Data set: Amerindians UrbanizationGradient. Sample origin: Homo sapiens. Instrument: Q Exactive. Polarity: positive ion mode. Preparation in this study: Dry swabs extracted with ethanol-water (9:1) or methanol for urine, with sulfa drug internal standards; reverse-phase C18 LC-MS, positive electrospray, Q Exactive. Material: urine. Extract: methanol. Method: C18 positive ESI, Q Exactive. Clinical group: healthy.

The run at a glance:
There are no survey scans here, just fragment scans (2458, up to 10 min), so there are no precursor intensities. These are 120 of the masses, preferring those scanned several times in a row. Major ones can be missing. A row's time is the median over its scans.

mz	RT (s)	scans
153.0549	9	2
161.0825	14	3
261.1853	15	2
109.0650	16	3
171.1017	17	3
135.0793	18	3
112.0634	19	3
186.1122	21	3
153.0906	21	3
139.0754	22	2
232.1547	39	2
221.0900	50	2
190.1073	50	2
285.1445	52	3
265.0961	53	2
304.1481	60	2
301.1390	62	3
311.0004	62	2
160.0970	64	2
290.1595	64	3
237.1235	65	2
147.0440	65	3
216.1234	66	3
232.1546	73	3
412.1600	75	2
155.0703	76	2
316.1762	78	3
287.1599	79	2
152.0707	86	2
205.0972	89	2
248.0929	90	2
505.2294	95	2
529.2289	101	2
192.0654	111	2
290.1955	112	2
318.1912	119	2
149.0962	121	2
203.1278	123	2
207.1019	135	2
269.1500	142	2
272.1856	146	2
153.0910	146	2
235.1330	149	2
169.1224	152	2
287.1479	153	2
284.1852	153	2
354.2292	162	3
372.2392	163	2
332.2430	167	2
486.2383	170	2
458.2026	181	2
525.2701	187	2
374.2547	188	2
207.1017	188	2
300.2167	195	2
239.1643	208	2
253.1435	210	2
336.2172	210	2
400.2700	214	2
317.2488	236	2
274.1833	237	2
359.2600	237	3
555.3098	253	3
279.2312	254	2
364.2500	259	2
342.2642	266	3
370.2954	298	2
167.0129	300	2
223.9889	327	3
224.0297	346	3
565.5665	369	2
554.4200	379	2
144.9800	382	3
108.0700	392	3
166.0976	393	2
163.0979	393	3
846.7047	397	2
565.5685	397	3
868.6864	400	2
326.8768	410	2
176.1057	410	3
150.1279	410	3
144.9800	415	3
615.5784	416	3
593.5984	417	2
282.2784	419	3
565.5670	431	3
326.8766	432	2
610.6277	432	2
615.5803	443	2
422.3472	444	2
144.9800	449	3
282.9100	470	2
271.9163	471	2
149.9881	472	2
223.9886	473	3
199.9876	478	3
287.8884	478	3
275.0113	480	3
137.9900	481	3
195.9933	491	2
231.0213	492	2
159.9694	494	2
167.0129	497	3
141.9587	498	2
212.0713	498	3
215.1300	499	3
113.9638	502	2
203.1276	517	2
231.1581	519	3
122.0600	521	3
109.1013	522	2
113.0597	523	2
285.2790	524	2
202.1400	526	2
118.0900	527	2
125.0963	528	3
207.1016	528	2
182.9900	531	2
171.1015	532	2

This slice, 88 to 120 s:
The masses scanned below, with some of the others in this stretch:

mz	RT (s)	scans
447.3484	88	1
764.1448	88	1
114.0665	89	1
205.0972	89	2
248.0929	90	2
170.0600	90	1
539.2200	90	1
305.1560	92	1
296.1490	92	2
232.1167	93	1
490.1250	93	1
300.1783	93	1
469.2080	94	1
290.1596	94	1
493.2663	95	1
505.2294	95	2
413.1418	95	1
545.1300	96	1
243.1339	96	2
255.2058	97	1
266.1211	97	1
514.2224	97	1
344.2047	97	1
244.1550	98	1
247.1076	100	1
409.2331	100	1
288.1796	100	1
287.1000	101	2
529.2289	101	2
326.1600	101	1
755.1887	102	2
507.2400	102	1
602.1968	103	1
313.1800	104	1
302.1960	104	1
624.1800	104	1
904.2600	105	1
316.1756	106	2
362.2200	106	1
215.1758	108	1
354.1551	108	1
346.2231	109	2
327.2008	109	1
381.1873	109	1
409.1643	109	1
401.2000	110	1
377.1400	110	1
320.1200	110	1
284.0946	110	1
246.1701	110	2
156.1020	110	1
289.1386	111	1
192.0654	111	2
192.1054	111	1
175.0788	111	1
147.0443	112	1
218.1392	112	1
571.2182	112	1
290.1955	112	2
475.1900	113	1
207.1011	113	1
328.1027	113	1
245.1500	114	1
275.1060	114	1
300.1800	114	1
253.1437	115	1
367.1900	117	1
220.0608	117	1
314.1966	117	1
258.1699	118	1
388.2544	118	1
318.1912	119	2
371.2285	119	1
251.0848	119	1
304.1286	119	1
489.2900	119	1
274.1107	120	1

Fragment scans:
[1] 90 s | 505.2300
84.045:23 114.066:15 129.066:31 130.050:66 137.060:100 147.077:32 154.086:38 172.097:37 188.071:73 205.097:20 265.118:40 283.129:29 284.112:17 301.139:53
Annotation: Ion C24H33N4O8+, likely [M+H]+ of C24H32N4O8; structure open. Likely class: Carboxylic acids and derivatives.
Fragment ions: 301.139 C13H21N2O6+; 283.129 C13H19N2O5+; 265.118 C13H17N2O4+; 205.097 C11H13N2O2+; 188.071 C11H10NO2+; 172.097 C8H14NO3+; 154.086 C8H12NO2+; 147.077 C5H11N2O3+; 137.060 C8H9O2+; 130.050 C5H8NO3+; 129.066 C5H9N2O2+; 114.066 C4H8N3O+; 84.045 C4H6NO+

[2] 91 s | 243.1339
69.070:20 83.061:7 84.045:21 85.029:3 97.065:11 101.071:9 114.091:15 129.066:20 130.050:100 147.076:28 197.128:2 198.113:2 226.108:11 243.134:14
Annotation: Composition C11H19N2O4+; not identified further. Likely class: Carboxylic acids and derivatives.
Fragment ions: 243.134 C11H19N2O4+ (precursor); 226.108 C11H16NO4+ (loss of NH3); 147.076 C5H11N2O3+ (loss of C6H8O); 130.050 C5H8NO3+; 129.066 C5H9N2O2+; 114.091 C6H12NO+; 101.071 C4H9N2O+; 97.065 C6H9O+; 84.045 C4H6NO+; 83.061 C4H7N2+; 69.070 C5H9+

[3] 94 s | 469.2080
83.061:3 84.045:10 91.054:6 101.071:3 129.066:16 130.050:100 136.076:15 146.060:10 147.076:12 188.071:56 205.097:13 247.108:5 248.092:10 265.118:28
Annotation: Elutes with scan 1, and the two masses fit one molecule, C24H32N4O8, as [M+H]+ there and [M+H-2H2O]+ here. The ion is then C24H29N4O6+.
Fragment ions: 265.118 C13H17N2O4+; 248.092 C13H14NO4+; 247.108 C13H15N2O3+; 205.097 C11H13N2O2+; 188.071 C11H10NO2+; 147.076 C5H11N2O3+; 146.060 C9H8NO+; 136.076 C8H10NO+; 130.050 C5H8NO3+; 129.066 C5H9N2O2+; 91.054 C7H7+; 84.045 C4H6NO+

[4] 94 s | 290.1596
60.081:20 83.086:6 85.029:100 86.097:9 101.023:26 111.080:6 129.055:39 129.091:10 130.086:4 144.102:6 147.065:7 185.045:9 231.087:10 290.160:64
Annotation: Lipid: CAR 6:1;O2 (C13H23NO6, [M+H]+).
Fragment ions: 290.160 C13H24NO6+ (precursor); 231.087 C10H15O6+ (loss of C3H9N); 147.065 C6H11O4+; 144.102 C7H14NO2+; 129.091 C7H13O2+; 129.055 C6H9O3+; 111.080 C7H11O+; 101.023 C4H5O3+; 86.097 C5H12N+; 85.029 C4H5O2+; 83.086 C6H11+; 60.081 C3H10N+

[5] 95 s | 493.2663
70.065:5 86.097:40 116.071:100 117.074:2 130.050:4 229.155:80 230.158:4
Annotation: Ion formula probably C24H37N4O7+.
Fragment ions: 229.155 C11H21N2O3+; 116.071 C5H10NO2+; 86.097 C5H12N+; 70.065 C4H8N+

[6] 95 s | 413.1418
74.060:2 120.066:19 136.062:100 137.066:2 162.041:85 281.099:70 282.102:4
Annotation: Putatively N6-Threonylcarbamoyladenosine (C15H20N6O8, [M+H]+): CC(O)C(NC(=O)Nc1ncnc2c1ncn2C1OC(CO)C(O)C1O)C(=O)O. (Nucleosides, nucleotides, and analogues / Purine nucleosides).
Fragment ions: 281.099 C10H13N6O4+; 162.041 C6H4N5O+; 136.062 C5H6N5+ protonated adenine; 120.066 C4H10NO3+; 74.060 C3H8NO+

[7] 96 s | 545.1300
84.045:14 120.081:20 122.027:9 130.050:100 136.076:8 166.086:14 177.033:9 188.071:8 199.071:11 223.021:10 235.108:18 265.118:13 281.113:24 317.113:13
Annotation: Low-mass fragments fit 130.050 C5H8NO3+, 120.081 C8H10N+, 84.045 C4H6NO+.

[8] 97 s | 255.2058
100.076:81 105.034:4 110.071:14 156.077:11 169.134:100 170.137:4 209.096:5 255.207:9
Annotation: Tentative formulas, best first: C14H27N2O2+, score 0.40.

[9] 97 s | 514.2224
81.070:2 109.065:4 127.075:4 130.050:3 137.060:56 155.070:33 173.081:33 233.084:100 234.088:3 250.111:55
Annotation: Tentative formulas, best first: C23H36N3O8S+, score 0.10.

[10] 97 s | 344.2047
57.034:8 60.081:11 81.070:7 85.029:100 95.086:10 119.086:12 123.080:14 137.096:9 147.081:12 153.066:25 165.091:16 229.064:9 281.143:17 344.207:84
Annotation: Ion C17H30NO6+, likely [M+H]+ of C17H29NO6; structure open. Likely class: Fatty Acyls.
Fragment ions: 344.207 C17H30NO6+ (precursor); 165.091 C10H13O2+; 147.081 C10H11O+; 137.096 C9H13O+; 123.080 C8H11O+; 119.086 C9H11+; 95.086 C7H11+; 85.029 C4H5O2+; 81.070 C6H9+; 60.081 C3H10N+; 57.034 C3H5O+

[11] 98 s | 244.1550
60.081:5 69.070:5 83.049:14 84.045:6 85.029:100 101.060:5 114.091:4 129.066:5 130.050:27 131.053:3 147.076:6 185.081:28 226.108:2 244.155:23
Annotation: Fragments are those of a acylcarnitine. Mass fits CAR 5:1, C12H21NO4, as [M+H]+. The chain is known only by its carbons and double bonds.
Fragment ions: 244.155 C12H22NO4+ (precursor); 185.081 C9H13O4+ (loss of C3H9N); 130.050 C5H8NO3+; 101.060 C5H9O2+; 85.029 C4H5O2+; 84.045 C4H6NO+; 83.049 C5H7O+; 69.070 C5H9+; 60.081 C3H10N+

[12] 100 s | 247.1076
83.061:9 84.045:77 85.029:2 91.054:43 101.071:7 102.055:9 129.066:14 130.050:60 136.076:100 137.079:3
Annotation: Best structure, with high confidence: Phenylacetylglutamine, NC(=O)CCC(NC(=O)Cc1ccccc1)C(=O)O (C13H16N2O4, [M+H-H2O]+). Likely class: Carboxylic acids and derivatives.
Ranked candidates: Phenylacetylglutamine, NC(=O)CCC(NC(=O)Cc1ccccc1)C(=O)O as [M+H-H2O]+ 90%; Antineoplaston A10, O=C1CCC(NC(=O)Cc2ccccc2)C(=O)N1 as [M+H]+ 7%; not listed 3%
Fragment ions: 136.076 C8H10NO+; 130.050 C5H8NO3+; 129.066 C5H9N2O2+; 102.055 C4H8NO2+; 101.071 C4H9N2O+; 91.054 C7H7+ benzyl/tropylium; 84.045 C4H6NO+; 83.061 C4H7N2+

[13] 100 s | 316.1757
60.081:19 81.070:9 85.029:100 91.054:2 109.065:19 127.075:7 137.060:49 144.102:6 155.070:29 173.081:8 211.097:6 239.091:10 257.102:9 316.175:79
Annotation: Level 3: CAR 8:2;O2 | C15H25NO6 | [M+H]+.
Fragment ions: 316.175 C15H26NO6+ (precursor); 257.102 C12H17O6+ (loss of C3H9N); 239.091 C12H15O5+; 211.097 C11H15O4+; 173.081 C8H13O4+; 155.070 C8H11O3+; 144.102 C7H14NO2+; 137.060 C8H9O2+; 127.075 C7H11O2+; 109.065 C7H9O+; 85.029 C4H5O2+; 81.070 C6H9+; 60.081 C3H10N+

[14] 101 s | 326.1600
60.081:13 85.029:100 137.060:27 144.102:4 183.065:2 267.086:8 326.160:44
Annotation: Ion C16H24NO6+, likely [M+H]+ of C16H23NO6; structure open.
Ranked candidates for C16H23NO6 [M+H]+: COc1cc(CC(=O)OC(CC(=O)[O-])C[N+](C)(C)C)ccc1O (in silico) 15%; not listed 85%
Fragment ions: 326.160 C16H24NO6+ (precursor); 267.086 C13H15O6+ (loss of C3H9N); 144.102 C7H14NO2+; 137.060 C8H9O2+; 85.029 C4H5O2+; 60.081 C3H10N+

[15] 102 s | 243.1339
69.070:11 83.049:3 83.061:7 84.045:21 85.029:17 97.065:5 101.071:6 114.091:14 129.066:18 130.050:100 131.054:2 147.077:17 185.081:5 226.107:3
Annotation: Composition C11H19N2O4+; not identified further. Likely class: Carboxylic acids and derivatives.
Fragment ions: 185.081 C9H13O4+ (loss of C2H6N2); 147.077 C5H11N2O3+ (loss of C6H8O); 130.050 C5H8NO3+; 129.066 C5H9N2O2+; 114.091 C6H12NO+; 101.071 C4H9N2O+; 97.065 C6H9O+; 85.029 C4H5O2+; 84.045 C4H6NO+; 83.061 C4H7N2+; 69.070 C5H9+

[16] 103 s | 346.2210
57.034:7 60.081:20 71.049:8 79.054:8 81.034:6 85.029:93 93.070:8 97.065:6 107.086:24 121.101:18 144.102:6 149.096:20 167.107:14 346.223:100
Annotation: acylcarnitine; CAR 10:1;O2; C17H31NO6; [M+H]+.
Fragment ions: 346.223 C17H32NO6+ (precursor); 167.107 C10H15O2+; 149.096 C10H13O+; 144.102 C7H14NO2+; 121.101 C9H13+; 107.086 C8H11+; 97.065 C6H9O+; 93.070 C7H9+; 85.029 C4H5O2+; 81.034 C5H5O+; 79.054 C6H7+; 71.049 C4H7O+; 60.081 C3H10N+; 57.034 C3H5O+

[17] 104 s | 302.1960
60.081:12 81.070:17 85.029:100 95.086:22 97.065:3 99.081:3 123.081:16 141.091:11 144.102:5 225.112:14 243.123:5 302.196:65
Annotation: CAR 8:1;O, C15H27NO5, [M+H]+; acylcarnitine by its class-specific fragments.
Fragment ions: 302.196 C15H28NO5+ (precursor); 243.123 C12H19O5+ (loss of C3H9N); 225.112 C12H17O4+; 144.102 C7H14NO2+; 141.091 C8H13O2+; 123.081 C8H11O+; 95.086 C7H11+; 85.029 C4H5O2+; 81.070 C6H9+; 60.081 C3H10N+

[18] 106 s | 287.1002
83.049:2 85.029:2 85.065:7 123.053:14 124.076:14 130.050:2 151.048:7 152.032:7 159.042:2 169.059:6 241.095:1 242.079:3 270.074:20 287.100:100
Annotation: Best structure, with high confidence: Phenylacetylglutamine, NC(=O)CCC(NC(=O)Cc1ccccc1)C(=O)O (C13H16N2O4, [M+Na]+). Likely class: Carboxylic acids and derivatives.
Ranked candidates for C13H16N2O4 [M+Na]+: Phenylacetylglutamine, NC(=O)CCC(NC(=O)Cc1ccccc1)C(=O)O 91%; not listed 9%
Fragment ions: 287.100 C13H16N2NaO4+ (precursor); 270.074 C13H13NNaO4+ (loss of NH3); 242.079 C12H13NNaO3+ (loss of CH3NO); 241.095 C12H14N2NaO2+ (loss of CH2O2); 169.059 C5H10N2NaO3+; 159.042 C8H8NaO2+; 152.032 C5H7NNaO3+; 151.048 C5H8N2NaO2+; 130.050 C5H8NO3+; 124.076 C7H10NO+; 123.053 C4H8N2NaO+; 85.065 C5H9O+; 85.029 C4H5O2+; 83.049 C5H7O+

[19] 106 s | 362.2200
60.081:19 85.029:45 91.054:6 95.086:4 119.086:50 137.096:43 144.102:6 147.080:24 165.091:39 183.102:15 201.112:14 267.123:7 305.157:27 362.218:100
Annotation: Tentatively the lipid CAR 10:1;O3 (C17H31NO7, [M+H]+).
Fragment ions: 362.218 C17H32NO7+ (precursor); 267.123 C14H19O5+; 201.112 C10H17O4+; 183.102 C10H15O3+; 165.091 C10H13O2+; 147.080 C10H11O+; 144.102 C7H14NO2+; 137.096 C9H13O+; 119.086 C9H11+; 95.086 C7H11+; 91.054 C7H7+; 85.029 C4H5O2+; 60.081 C3H10N+

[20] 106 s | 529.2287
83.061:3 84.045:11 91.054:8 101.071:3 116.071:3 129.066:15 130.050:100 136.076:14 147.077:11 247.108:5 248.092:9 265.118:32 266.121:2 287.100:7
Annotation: Composition C26H33N4O8+; not identified further. Likely class: Carboxylic acids and derivatives.
Fragment ions: 287.100 C10H15N4O6+; 265.118 C13H17N2O4+; 248.092 C13H14NO4+; 247.108 C13H15N2O3+; 147.077 C5H11N2O3+; 136.076 C8H10NO+; 130.050 C5H8NO3+; 129.066 C5H9N2O2+; 91.054 C7H7+; 84.045 C4H6NO+

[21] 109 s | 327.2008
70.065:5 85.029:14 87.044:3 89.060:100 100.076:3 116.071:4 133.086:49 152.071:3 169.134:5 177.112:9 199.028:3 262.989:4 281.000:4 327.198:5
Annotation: Best structure, with high confidence: heptaethylene glycol, OCCOCCOCCOCCOCCOCCOCCO (C14H30O8, [M+H]+). Likely class: Organooxygen compounds.
Ranked candidates for C14H30O8 [M+H]+: heptaethylene glycol, OCCOCCOCCOCCOCCOCCOCCO 92%; not listed 8%
Fragment ions: 327.198 C14H31O8+ (precursor); 177.112 C8H17O4+; 133.086 C6H13O3+; 89.060 C4H9O2+; 85.029 C4H5O2+

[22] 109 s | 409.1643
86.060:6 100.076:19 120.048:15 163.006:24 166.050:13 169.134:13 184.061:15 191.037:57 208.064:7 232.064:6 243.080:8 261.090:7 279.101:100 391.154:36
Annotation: Ion C16H29N2O8S+, likely [M+H]+ of C16H28N2O8S; structure open.
Fragment ions: 391.154 C16H27N2O7S+ (loss of H2O); 279.101 C10H19N2O5S+; 261.090 C10H17N2O4S+; 243.080 C10H15N2O3S+; 232.064 C9H14NO4S+; 208.064 C7H14NO4S+; 191.037 C7H11O4S+; 184.061 C8H10NO4+; 169.134 C9H17N2O+; 166.050 C8H8NO3+; 163.006 C5H7O4S+; 120.048 C4H10NOS+; 100.076 C5H10NO+; 86.060 C4H8NO+

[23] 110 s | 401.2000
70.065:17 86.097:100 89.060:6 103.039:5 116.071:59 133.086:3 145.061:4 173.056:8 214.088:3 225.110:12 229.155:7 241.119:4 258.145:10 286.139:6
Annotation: Ion C17H29N4O7+, likely [M+H]+ of C17H28N4O7; structure open.
Fragment ions: 286.139 C12H20N3O5+; 258.145 C11H20N3O4+; 229.155 C11H21N2O3+; 225.110 C10H15N3O3+•; 173.056 C6H9N2O4+; 145.061 C5H9N2O3+; 116.071 C5H10NO2+; 103.039 C4H7O3+; 89.060 C4H9O2+; 86.097 C5H12N+; 70.065 C4H8N+

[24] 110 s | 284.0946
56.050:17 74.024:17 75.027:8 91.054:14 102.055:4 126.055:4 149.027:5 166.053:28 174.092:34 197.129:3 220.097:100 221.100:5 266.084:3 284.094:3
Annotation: Ion C13H18NO4S+, likely [M+H]+ of C13H17NO4S; structure open. Likely class: Carboxylic acids and derivatives.
Ranked candidates for C13H17NO4S [M+H]+: 4-methylsulfinyl-2-[(2-phenylacetyl)amino]butanoic acid, CS(=O)CCC(NC(=O)Cc1ccccc1)C(=O)O (in silico) 22%; not listed 78%
Fragment ions: 284.094 C13H18NO4S+ (precursor); 220.097 C12H14NO3+ (loss of CH4OS); 174.092 C11H12NO+; 166.053 C5H12NO3S+; 149.027 C5H9O3S+; 102.055 C4H8NO2+; 91.054 C7H7+; 74.024 C2H4NO2+; 56.050 C3H6N+

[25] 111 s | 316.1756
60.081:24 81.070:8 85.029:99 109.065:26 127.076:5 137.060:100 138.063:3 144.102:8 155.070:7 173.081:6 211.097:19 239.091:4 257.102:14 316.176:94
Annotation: acylcarnitine; CAR 8:2;O2; C15H25NO6; [M+H]+.
Fragment ions: 316.176 C15H26NO6+ (precursor); 257.102 C12H17O6+ (loss of C3H9N); 239.091 C12H15O5+; 211.097 C11H15O4+; 173.081 C8H13O4+; 155.070 C8H11O3+; 144.102 C7H14NO2+; 137.060 C8H9O2+; 127.076 C7H11O2+; 109.065 C7H9O+; 85.029 C4H5O2+; 81.070 C6H9+; 60.081 C3H10N+

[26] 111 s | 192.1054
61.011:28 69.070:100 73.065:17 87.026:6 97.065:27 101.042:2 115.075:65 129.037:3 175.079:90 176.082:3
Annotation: Composition C8H18NO2S+; not identified further.
Fragment ions: 175.079 C8H15O2S+ (loss of NH3); 115.075 C6H11O2+ (loss of C2H7NS); 97.065 C6H9O+; 87.026 C4H7S+; 73.065 C4H9O+; 69.070 C5H9+; 61.011 C2H5S+

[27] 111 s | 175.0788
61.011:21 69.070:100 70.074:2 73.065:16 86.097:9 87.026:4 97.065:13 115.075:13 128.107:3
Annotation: Composition C8H15O2S+; not identified further.
Fragment ions: 115.075 C6H11O2+ (loss of C2H4S); 97.065 C6H9O+ (loss of C2H6OS); 73.065 C4H9O+; 69.070 C5H9+; 61.011 C2H5S+

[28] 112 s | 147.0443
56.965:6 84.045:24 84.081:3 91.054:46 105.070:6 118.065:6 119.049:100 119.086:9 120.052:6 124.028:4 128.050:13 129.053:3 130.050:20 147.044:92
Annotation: Composition C9H7O2+; not identified further.
Fragment ions: 147.044 C9H7O2+ (precursor); 119.049 C8H7O+ (loss of CO); 91.054 C7H7+ (loss of C2O2)

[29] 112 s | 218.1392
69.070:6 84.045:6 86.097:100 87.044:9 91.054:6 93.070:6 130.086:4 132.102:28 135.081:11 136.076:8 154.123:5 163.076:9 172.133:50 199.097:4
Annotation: Composition C10H20NO4+; not identified further. Likely class: Carboxylic acids and derivatives.
Fragment ions: 172.133 C9H18NO2+ (loss of CH2O2); 154.123 C9H16NO+ (loss of CH2O2 + H2O); 136.076 C8H10NO+; 135.081 C9H11O+; 132.102 C6H14NO2+ (loss of C4H6O2); 130.086 C6H12NO2+ (loss of C4H8O2); 93.070 C7H9+; 91.054 C7H7+; 87.044 C4H7O2+; 86.097 C5H12N+; 84.045 C4H6NO+; 69.070 C5H9+

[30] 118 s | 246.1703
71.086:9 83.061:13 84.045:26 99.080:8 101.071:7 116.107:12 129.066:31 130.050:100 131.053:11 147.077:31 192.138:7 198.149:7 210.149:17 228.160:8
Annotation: Composition C12H24NO4+; not identified further.
Fragment ions: 228.160 C12H22NO3+ (loss of H2O); 210.149 C12H20NO2+ (loss of 2 H2O); 198.149 C11H20NO2+ (loss of CH4O2); 192.138 C12H18NO+ (loss of 3 H2O); 130.050 C5H8NO3+; 116.107 C6H14NO+; 99.080 C6H11O+; 84.045 C4H6NO+; 71.086 C5H11+

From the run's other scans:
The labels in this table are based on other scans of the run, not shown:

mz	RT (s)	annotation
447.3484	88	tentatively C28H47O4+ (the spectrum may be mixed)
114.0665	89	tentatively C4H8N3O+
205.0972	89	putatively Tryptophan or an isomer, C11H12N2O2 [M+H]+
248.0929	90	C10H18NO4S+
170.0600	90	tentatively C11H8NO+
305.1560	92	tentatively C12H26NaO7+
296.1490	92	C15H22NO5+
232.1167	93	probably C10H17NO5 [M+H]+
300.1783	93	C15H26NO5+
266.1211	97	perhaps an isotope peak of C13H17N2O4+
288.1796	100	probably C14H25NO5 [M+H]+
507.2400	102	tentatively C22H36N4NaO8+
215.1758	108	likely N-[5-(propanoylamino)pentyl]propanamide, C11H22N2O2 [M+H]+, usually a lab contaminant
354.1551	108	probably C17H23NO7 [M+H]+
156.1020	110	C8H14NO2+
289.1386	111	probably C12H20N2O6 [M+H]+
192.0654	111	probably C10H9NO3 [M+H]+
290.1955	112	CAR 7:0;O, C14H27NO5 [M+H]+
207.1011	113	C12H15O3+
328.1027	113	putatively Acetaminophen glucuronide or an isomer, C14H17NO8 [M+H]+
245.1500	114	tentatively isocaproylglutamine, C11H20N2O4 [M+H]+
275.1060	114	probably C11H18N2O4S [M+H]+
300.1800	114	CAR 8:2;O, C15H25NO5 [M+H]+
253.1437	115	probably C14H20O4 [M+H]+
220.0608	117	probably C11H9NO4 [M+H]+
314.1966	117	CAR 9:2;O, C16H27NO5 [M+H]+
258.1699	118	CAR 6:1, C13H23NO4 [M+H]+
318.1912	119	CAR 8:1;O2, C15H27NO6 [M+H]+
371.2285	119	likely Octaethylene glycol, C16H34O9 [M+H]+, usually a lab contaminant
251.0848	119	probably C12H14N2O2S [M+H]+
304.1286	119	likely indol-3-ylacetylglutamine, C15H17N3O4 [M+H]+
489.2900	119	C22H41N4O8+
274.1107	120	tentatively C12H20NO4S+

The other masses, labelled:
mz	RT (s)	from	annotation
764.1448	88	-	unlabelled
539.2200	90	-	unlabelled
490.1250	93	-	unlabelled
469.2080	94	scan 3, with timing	probably [M+H-2H2O]+ of the molecule that gives 505.2294 (C24H32N4O8)
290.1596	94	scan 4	CAR 6:1;O2, C13H23NO6 [M+H]+
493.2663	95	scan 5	tentatively C24H37N4O7+
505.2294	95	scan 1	probably C24H32N4O8 [M+H]+
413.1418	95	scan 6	putatively N6-Threonylcarbamoyladenosine, C15H20N6O8 [M+H]+
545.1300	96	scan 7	unlabelled
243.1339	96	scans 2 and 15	C11H19N2O4+
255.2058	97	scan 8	unlabelled
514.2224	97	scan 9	unlabelled
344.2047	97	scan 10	probably C17H29NO6 [M+H]+
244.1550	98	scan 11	CAR 5:1, C12H21NO4 [M+H]+
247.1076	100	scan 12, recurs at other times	Phenylacetylglutamine, C13H16N2O4 [M+H-H2O]+ (perhaps background, or a peak's tail)
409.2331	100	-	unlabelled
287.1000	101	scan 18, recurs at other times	Phenylacetylglutamine, C13H16N2O4 [M+Na]+ (perhaps background, or a peak's tail)
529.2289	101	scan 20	C26H33N4O8+
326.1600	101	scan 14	probably C16H23NO6 [M+H]+
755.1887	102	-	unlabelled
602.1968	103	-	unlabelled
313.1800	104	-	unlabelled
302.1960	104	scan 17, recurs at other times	CAR 8:1;O, C15H27NO5 [M+H]+ (perhaps background, or a peak's tail)
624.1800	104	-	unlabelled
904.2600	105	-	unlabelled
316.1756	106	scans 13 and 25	CAR 8:2;O2, C15H25NO6 [M+H]+
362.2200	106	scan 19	tentatively CAR 10:1;O3, C17H31NO7 [M+H]+
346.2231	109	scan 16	CAR 10:1;O2, C17H31NO6 [M+H]+
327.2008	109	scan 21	heptaethylene glycol, C14H30O8 [M+H]+, usually a lab contaminant
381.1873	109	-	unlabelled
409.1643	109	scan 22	probably C16H28N2O8S [M+H]+
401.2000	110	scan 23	probably C17H28N4O7 [M+H]+
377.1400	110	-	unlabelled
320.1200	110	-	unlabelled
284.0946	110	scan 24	probably C13H17NO4S [M+H]+
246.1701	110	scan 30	C12H24NO4+
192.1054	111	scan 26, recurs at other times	C8H18NO2S+ (perhaps background, or a peak's tail)
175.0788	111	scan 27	C8H15O2S+
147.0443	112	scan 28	C9H7O2+
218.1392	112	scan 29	C10H20NO4+
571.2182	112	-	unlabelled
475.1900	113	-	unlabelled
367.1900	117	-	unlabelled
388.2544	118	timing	probably [M+NH4]+ of the molecule that gives 371.2285 (likely Octaethylene glycol), usually a lab contaminant

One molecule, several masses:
- At 95 s, 2 masses probably come from one molecule, C24H32N4O8: 505.2294 [M+H]+ and 469.2080 [M+H-2H2O]+.
- At 119 s, 2 masses probably come from one molecule, likely Octaethylene glycol (C16H34O9), usually a lab contaminant: 371.2285 [M+H]+ and 388.2544 [M+NH4]+.